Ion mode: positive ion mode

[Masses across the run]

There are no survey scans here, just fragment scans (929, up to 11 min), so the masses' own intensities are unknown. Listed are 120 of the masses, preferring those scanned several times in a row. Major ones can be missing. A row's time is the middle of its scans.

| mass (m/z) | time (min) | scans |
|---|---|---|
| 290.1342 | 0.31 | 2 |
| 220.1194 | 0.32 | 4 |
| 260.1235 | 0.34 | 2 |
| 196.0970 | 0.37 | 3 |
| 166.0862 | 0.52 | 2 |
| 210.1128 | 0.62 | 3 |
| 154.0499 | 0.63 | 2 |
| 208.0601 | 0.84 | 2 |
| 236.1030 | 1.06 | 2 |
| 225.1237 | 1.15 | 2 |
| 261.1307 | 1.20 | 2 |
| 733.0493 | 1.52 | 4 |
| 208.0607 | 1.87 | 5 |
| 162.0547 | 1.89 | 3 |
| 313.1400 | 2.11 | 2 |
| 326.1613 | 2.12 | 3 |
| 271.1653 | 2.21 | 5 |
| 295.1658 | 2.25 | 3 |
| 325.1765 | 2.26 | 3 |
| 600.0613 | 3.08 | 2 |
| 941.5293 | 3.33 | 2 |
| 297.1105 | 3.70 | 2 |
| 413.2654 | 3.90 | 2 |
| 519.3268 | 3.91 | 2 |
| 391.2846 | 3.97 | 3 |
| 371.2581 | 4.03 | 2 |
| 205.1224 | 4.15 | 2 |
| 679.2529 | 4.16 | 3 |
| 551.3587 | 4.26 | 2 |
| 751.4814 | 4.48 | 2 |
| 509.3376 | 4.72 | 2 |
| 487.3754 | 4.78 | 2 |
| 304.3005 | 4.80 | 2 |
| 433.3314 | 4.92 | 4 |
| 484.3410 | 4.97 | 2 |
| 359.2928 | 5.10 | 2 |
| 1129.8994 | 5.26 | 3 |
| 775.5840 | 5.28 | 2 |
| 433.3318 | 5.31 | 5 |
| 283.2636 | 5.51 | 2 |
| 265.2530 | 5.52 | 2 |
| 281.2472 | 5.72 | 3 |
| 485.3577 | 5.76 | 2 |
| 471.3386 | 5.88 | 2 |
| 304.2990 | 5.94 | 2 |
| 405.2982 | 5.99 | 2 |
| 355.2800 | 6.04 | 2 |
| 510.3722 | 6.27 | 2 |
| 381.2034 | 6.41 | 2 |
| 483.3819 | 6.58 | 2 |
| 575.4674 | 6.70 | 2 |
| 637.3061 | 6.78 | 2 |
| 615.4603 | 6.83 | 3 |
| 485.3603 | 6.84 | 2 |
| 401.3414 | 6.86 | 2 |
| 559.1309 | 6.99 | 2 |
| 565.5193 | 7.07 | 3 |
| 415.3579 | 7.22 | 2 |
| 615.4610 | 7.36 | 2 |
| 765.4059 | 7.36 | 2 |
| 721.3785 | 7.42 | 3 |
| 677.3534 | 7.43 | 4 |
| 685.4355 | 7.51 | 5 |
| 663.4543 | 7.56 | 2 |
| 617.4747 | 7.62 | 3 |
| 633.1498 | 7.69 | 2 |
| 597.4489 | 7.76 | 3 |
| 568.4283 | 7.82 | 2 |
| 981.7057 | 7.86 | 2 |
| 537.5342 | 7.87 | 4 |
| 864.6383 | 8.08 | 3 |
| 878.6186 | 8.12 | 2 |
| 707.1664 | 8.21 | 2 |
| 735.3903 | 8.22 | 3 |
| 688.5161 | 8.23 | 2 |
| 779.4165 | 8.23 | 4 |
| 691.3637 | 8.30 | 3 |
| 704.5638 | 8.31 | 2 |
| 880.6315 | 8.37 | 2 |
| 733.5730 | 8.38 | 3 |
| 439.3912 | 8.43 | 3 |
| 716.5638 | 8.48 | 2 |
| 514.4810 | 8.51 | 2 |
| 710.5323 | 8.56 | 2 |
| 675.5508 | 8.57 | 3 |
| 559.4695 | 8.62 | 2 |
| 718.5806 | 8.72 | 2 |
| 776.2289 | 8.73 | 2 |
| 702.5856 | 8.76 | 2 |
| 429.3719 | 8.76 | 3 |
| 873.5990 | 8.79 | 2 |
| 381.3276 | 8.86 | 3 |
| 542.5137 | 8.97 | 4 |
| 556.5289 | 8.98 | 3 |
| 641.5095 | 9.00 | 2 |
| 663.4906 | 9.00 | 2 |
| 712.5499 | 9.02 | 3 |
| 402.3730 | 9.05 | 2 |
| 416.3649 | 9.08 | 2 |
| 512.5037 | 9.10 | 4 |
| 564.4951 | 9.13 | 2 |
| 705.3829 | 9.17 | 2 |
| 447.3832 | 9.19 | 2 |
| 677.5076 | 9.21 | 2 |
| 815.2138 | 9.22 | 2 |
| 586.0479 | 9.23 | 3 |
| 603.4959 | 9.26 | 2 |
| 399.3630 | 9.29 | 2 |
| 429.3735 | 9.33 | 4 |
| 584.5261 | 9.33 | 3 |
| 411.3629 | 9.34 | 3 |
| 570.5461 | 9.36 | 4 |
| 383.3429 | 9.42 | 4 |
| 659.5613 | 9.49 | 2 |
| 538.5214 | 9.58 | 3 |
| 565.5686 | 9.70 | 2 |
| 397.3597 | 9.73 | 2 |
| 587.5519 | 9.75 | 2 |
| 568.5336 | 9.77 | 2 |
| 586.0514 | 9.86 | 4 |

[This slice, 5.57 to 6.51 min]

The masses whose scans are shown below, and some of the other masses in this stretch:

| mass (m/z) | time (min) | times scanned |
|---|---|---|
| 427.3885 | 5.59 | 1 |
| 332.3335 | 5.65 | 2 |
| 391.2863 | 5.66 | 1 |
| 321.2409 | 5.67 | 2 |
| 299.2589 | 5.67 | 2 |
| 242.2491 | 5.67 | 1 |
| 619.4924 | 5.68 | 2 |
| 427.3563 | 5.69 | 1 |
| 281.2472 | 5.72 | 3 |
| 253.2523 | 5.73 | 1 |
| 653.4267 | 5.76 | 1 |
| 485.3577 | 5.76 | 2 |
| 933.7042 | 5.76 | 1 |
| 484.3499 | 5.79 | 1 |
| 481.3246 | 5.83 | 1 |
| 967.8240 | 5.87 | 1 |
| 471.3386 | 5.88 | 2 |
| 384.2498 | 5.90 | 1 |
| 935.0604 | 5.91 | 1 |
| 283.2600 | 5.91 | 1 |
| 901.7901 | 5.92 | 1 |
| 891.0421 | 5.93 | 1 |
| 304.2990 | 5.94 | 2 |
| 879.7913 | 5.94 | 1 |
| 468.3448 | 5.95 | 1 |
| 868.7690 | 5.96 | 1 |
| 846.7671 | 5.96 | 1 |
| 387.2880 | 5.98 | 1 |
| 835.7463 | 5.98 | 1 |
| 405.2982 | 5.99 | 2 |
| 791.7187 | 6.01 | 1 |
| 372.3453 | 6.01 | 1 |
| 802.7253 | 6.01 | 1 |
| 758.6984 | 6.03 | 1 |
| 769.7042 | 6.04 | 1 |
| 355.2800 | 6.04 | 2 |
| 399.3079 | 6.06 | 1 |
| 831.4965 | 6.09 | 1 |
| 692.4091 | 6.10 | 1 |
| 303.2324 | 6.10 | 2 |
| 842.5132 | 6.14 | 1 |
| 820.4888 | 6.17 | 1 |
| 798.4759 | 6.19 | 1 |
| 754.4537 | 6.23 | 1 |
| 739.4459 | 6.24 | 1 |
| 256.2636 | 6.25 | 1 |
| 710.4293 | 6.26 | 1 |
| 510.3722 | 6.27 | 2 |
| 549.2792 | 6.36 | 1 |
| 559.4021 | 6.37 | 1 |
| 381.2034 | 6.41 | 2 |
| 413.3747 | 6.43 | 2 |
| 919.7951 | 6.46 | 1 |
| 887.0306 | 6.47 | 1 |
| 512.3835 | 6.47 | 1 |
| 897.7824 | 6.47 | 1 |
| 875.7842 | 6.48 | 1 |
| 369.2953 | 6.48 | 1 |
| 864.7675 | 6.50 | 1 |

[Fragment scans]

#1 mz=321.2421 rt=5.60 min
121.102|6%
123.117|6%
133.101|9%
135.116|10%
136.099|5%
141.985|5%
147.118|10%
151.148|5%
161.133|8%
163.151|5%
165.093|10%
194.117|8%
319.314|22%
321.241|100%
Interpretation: Composition C18H34NaO3+; not identified further. Another ion of the same compound would help confirm this.

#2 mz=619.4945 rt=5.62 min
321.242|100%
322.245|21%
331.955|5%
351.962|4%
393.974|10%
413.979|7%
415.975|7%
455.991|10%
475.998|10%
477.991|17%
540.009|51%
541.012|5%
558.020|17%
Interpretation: Composition C36H68NaO6+; not identified further.

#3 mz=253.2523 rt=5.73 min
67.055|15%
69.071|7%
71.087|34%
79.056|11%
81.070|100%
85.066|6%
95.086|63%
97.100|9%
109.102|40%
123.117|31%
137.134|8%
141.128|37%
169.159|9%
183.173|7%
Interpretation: Composition C17H33O+; not identified further.
Chance of each structure for C17H34O2 [M+H-H2O]+: 5-hydroxyheptadecan-2-one, CCCCCCCCCCCCC(O)CCC(C)=O, p=0.17; 2-hydroxyheptadecan-4-one, CCCCCCCCCCCCCC(=O)CC(C)O, p=0.05; not listed, p=0.78
Peaks: 67.055 = C5H7+; 69.071 = C5H9+; 71.087 = C5H11+; 81.070 = C6H9+; 85.066 = C5H9O+; 95.086 = C7H11+; 97.100 = C7H13+; 109.102 = C8H13+; 123.117 = C9H15+; 141.128 = C9H17O+; 169.159 = C11H21O+ (C6H12 lost); 183.173 = C12H23O+ (C5H10 lost)

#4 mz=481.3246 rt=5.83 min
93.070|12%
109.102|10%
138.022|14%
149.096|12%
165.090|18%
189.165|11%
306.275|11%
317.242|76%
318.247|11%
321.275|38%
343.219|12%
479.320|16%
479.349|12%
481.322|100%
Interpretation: Small ions: 109.102 C8H13+, 93.070 C7H9+.

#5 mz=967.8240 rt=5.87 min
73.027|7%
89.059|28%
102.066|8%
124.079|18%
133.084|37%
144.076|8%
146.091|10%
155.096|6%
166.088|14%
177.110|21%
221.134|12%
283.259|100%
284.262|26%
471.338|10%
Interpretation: Small ions: 89.059 C4H9O2+, 73.027 C3H5O2+. Often a marker: 89.059 (polyethylene glycol unit); isomers are possible.

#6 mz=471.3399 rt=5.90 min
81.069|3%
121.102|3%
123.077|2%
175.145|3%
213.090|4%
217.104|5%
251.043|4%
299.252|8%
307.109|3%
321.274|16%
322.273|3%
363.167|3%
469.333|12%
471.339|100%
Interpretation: Small ions: 121.102 C9H13+.

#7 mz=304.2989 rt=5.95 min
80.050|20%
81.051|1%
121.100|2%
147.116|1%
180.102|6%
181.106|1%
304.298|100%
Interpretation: [M]+ of C21H38N; probably Cetylpyridinium, CCCCCCCCCCCCCCCC[n+]1ccccc1 or a near isomer.
Peaks: 80.050 = C5H6N+; 121.100 = C9H13+; 147.116 = C11H15+; 304.298 = C21H38N+ (precursor)

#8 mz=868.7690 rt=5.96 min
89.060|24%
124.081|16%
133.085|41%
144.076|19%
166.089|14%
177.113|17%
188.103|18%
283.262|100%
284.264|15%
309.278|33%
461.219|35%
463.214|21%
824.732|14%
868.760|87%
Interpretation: Small ions: 89.060 C4H9O2+. Often a marker: 89.060 (polyethylene glycol unit); isomers are possible.

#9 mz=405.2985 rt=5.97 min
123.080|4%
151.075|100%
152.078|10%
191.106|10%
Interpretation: [M+H]+ of C25H40O4; probably 11'-Carboxy-gamma-chromanol, Cc1c(O)cc2c(c1C)OC(C)(CCCC(C)CCCC(C)CCC(=O)O)CC2 or a near isomer. Class: Prenol lipids.
Peaks: 123.080 = C8H11O+; 151.075 = C9H11O2+; 191.106 = C12H15O2+

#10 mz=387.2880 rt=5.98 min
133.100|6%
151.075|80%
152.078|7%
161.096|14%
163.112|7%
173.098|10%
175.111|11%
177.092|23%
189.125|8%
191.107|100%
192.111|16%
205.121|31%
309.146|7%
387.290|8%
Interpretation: Elutes with scan 9, and together they fit one molecule, C25H40O4, as [M+H]+ there and [M+H-H2O]+ here. That would make the ion C25H39O3+.
Chance of each structure: 11'-Carboxy-gamma-chromanol, Cc1c(O)cc2c(c1C)OC(C)(CCCC(C)CCCC(C)CCC(=O)O)CC2 as [M+H-H2O]+, p=0.11; CCCCCCCC=CCC1(C)CCc2c(C)c(OC(C)=O)c(C)c(C)c2O1 as [M+H]+, p=0.10; CC(=O)C(C)CCCC(C)=CCCC1(C)CCc2c(C)c(O)c(C)c(C)c2O1 as [M+H]+, p=0.06; not listed, p=0.73
Peaks: 133.100 = C10H13+; 151.075 = C9H11O2+; 161.096 = C11H13O+; 163.112 = C11H15O+; 175.111 = C12H15O+; 177.092 = C11H13O2+; 191.107 = C12H15O2+; 205.121 = C13H17O2+

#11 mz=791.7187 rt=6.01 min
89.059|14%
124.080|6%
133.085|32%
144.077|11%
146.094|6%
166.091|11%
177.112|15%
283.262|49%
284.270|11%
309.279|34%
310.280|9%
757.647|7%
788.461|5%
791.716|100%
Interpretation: Small ions: 89.059 C4H9O2+. Often a marker: 89.059 (polyethylene glycol unit); isomers are possible.

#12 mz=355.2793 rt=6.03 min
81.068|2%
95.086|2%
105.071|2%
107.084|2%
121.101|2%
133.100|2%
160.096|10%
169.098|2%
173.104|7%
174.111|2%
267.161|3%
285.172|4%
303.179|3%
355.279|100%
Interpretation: Small ions: 121.101 C9H13+, 105.071 C8H9+, 95.086 C7H11+.

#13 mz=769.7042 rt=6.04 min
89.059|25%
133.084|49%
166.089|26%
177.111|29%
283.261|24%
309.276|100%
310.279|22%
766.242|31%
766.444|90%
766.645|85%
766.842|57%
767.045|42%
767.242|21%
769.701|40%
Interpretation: Small ions: 89.059 C4H9O2+. Often a marker: 89.059 (polyethylene glycol unit); isomers are possible.

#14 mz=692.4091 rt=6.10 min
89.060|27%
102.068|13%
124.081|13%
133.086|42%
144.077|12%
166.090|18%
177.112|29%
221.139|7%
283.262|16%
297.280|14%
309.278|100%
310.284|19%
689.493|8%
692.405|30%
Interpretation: Small ions: 89.060 C4H9O2+. Often a marker: 89.060 (polyethylene glycol unit); isomers are possible.

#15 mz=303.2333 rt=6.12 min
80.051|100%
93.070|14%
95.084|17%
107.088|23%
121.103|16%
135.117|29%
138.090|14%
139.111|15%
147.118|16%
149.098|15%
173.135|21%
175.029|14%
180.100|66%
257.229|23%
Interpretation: Ion C20H31O2+, likely [M+H]+ of C20H30O2; structure open. Much of the strong signal is not assigned to this ion.

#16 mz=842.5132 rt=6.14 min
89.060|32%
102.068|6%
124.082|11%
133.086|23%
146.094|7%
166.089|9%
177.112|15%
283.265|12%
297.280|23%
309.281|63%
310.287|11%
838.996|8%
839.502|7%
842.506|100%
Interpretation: Small ions: 89.060 C4H9O2+. Often a marker: 89.060 (polyethylene glycol unit); isomers are possible.

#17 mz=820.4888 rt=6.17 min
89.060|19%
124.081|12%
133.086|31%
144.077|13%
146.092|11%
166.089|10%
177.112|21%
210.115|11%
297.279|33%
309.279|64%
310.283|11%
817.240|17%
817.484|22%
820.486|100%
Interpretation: Small ions: 89.060 C4H9O2+. Often a marker: 89.060 (polyethylene glycol unit); isomers are possible.

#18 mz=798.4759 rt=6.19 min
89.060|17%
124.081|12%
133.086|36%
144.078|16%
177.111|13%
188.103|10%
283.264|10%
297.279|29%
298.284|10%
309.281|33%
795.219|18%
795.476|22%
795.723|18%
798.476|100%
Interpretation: Small ions: 89.060 C4H9O2+. Often a marker: 89.060 (polyethylene glycol unit); isomers are possible.

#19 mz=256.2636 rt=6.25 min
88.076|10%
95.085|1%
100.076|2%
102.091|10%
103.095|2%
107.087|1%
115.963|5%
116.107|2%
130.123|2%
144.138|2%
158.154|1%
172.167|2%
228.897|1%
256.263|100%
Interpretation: Composition C16H34NO+; not identified further. Class: Fatty Acyls. May be an in-source fragment.
Peaks: 88.076 = C4H10NO+; 95.085 = C7H11+; 100.076 = C5H10NO+; 102.091 = C5H12NO+; 107.087 = C8H11+; 116.107 = C6H14NO+; 130.123 = C7H16NO+; 144.138 = C8H18NO+; 158.154 = C9H20NO+ (C7H14 lost); 256.263 = C16H34NO+ (precursor)

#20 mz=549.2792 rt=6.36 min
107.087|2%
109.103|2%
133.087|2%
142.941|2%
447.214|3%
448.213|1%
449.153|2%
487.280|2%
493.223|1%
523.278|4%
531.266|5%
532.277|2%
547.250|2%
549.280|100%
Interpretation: Losses from the precursor: H2O to 531.266. Candidate ion formulas, none certain: C26H42N2NaO9+ 0.65. Top candidate: [M+Na]+ of C26H42N2O9. Under C26H42N2NaO9+: assigned ions: 531.266 C26H40N2NaO8+, 487.280 C25H40N2NaO6+, 449.153 C19H26N2NaO9+, 107.087 C8H11+.

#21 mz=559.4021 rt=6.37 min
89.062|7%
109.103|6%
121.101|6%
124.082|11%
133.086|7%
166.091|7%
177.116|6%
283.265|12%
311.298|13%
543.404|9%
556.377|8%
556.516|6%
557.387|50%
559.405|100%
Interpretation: Small ions: 109.103 C8H13+.

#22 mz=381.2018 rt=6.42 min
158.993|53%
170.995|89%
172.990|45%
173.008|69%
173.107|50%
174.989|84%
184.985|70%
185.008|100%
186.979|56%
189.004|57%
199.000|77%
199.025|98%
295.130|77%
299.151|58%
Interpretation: Reads as metal adduct ion.

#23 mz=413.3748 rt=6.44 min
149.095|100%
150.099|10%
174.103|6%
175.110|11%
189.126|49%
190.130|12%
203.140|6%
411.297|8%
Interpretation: Tentative composition C29H49O+. This scan alone may not settle the call.
Peaks: 149.095 = C10H13O+; 189.126 = C13H17O+

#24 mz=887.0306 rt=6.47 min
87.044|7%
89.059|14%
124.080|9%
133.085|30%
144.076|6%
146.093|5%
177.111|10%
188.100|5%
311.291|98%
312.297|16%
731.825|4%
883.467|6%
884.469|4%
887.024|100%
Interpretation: Small ions: 144.076 C5H10N3O2+, 89.059 C4H9O2+, 87.044 C4H7O2+.

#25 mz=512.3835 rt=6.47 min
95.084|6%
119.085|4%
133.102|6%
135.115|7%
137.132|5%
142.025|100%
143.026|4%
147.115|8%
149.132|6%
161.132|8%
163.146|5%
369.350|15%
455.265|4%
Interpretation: Ion C29H55NO4P+, likely [M+H]+ of C29H54NO4P; structure open.
Chance of each structure for C29H54NO4P [M+H]+: CC(C)CCCC(C)C1CCC2C3CCC4CC(OP(=O)(O)OCCN)CCC4(C)C3CCC12C (in silico), p=0.16; not listed, p=0.84
Peaks: 95.084 = C7H11+; 119.085 = C9H11+; 133.102 = C10H13+; 137.132 = C10H17+; 142.025 = C2H9NO4P+; 149.132 = C11H17+; 161.132 = C12H17+; 369.350 = C27H45+

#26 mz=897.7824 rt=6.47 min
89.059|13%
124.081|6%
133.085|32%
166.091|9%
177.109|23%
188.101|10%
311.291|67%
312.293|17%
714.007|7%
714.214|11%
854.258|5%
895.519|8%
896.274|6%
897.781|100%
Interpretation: Small ions: 89.059 C4H9O2+. Often a marker: 89.059 (polyethylene glycol unit); isomers are possible.

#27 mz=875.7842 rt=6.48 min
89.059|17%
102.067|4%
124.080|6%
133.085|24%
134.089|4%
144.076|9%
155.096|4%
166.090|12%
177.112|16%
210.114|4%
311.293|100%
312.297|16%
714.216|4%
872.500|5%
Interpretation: Small ions: 144.076 C5H10N3O2+, 89.059 C4H9O2+. Often a marker: 89.059 (polyethylene glycol unit); isomers are possible.

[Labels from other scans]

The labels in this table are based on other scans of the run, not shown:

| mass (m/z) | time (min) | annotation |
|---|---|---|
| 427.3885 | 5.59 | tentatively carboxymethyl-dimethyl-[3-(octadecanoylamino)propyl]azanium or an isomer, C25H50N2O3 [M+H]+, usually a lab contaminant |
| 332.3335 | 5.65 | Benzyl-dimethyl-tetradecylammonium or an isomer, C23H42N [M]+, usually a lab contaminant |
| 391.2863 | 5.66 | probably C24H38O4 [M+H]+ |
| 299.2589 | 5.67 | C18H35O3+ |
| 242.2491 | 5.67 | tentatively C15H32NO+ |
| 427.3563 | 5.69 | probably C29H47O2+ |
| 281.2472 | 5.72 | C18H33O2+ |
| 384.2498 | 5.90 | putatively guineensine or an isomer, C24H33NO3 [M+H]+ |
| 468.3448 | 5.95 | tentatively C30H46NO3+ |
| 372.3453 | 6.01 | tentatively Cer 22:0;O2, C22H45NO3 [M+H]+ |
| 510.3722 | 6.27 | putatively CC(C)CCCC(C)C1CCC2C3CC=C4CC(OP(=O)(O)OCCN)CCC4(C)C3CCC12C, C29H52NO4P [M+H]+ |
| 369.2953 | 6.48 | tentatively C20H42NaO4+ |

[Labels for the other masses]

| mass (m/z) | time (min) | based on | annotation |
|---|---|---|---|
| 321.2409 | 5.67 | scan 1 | probably C18H34NaO3+ |
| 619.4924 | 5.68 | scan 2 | probably C36H68NaO6+ |
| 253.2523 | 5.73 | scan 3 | C17H33O+ |
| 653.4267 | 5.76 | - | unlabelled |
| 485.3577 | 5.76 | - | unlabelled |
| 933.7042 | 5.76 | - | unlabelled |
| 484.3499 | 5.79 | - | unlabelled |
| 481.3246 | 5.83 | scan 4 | unlabelled |
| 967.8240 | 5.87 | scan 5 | unlabelled |
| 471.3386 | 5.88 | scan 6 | unlabelled |
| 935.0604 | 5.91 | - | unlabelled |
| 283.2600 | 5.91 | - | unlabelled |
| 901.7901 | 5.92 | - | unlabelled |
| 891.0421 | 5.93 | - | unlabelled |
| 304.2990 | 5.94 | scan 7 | likely Cetylpyridinium or an isomer, C21H38N [M]+, usually a lab contaminant |
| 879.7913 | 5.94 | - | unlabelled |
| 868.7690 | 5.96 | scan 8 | unlabelled |
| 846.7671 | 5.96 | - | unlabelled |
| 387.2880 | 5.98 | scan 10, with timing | probably [M+H-H2O]+ of the molecule that gives 405.2982 (likely 11'-Carboxy-gamma-chromanol or an isomer) |
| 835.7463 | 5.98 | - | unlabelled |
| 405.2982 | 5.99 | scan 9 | likely 11'-Carboxy-gamma-chromanol or an isomer, C25H40O4 [M+H]+ |
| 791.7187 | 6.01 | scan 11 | unlabelled |
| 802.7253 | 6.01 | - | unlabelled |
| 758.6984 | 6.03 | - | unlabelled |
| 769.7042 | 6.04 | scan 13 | unlabelled |
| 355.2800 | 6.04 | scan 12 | unlabelled |
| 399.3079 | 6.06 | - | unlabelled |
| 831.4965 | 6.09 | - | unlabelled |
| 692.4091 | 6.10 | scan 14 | unlabelled |
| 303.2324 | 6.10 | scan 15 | probably C20H30O2 [M+H]+ (the spectrum may be mixed) |
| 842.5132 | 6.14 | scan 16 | unlabelled |
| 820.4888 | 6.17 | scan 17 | unlabelled |
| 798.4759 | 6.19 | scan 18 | unlabelled |
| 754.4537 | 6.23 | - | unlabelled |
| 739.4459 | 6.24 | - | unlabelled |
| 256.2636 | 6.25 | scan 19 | C16H34NO+ |
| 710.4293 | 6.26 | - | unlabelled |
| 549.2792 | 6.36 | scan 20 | unlabelled |
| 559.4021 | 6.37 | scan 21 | unlabelled |
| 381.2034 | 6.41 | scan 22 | probably a metal adduct ion |
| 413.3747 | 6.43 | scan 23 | tentatively C29H49O+ |
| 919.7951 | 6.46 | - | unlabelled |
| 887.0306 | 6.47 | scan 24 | unlabelled |
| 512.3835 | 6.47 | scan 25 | probably C29H54NO4P [M+H]+ |
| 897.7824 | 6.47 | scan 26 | unlabelled |
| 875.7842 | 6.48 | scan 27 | unlabelled |
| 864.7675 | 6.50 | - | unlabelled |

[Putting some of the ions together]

- At 5.99 min, 2 masses probably come from one molecule, likely 11'-Carboxy-gamma-chromanol or an isomer (C25H40O4): 405.2982 [M+H]+ and 387.2880 [M+H-H2O]+.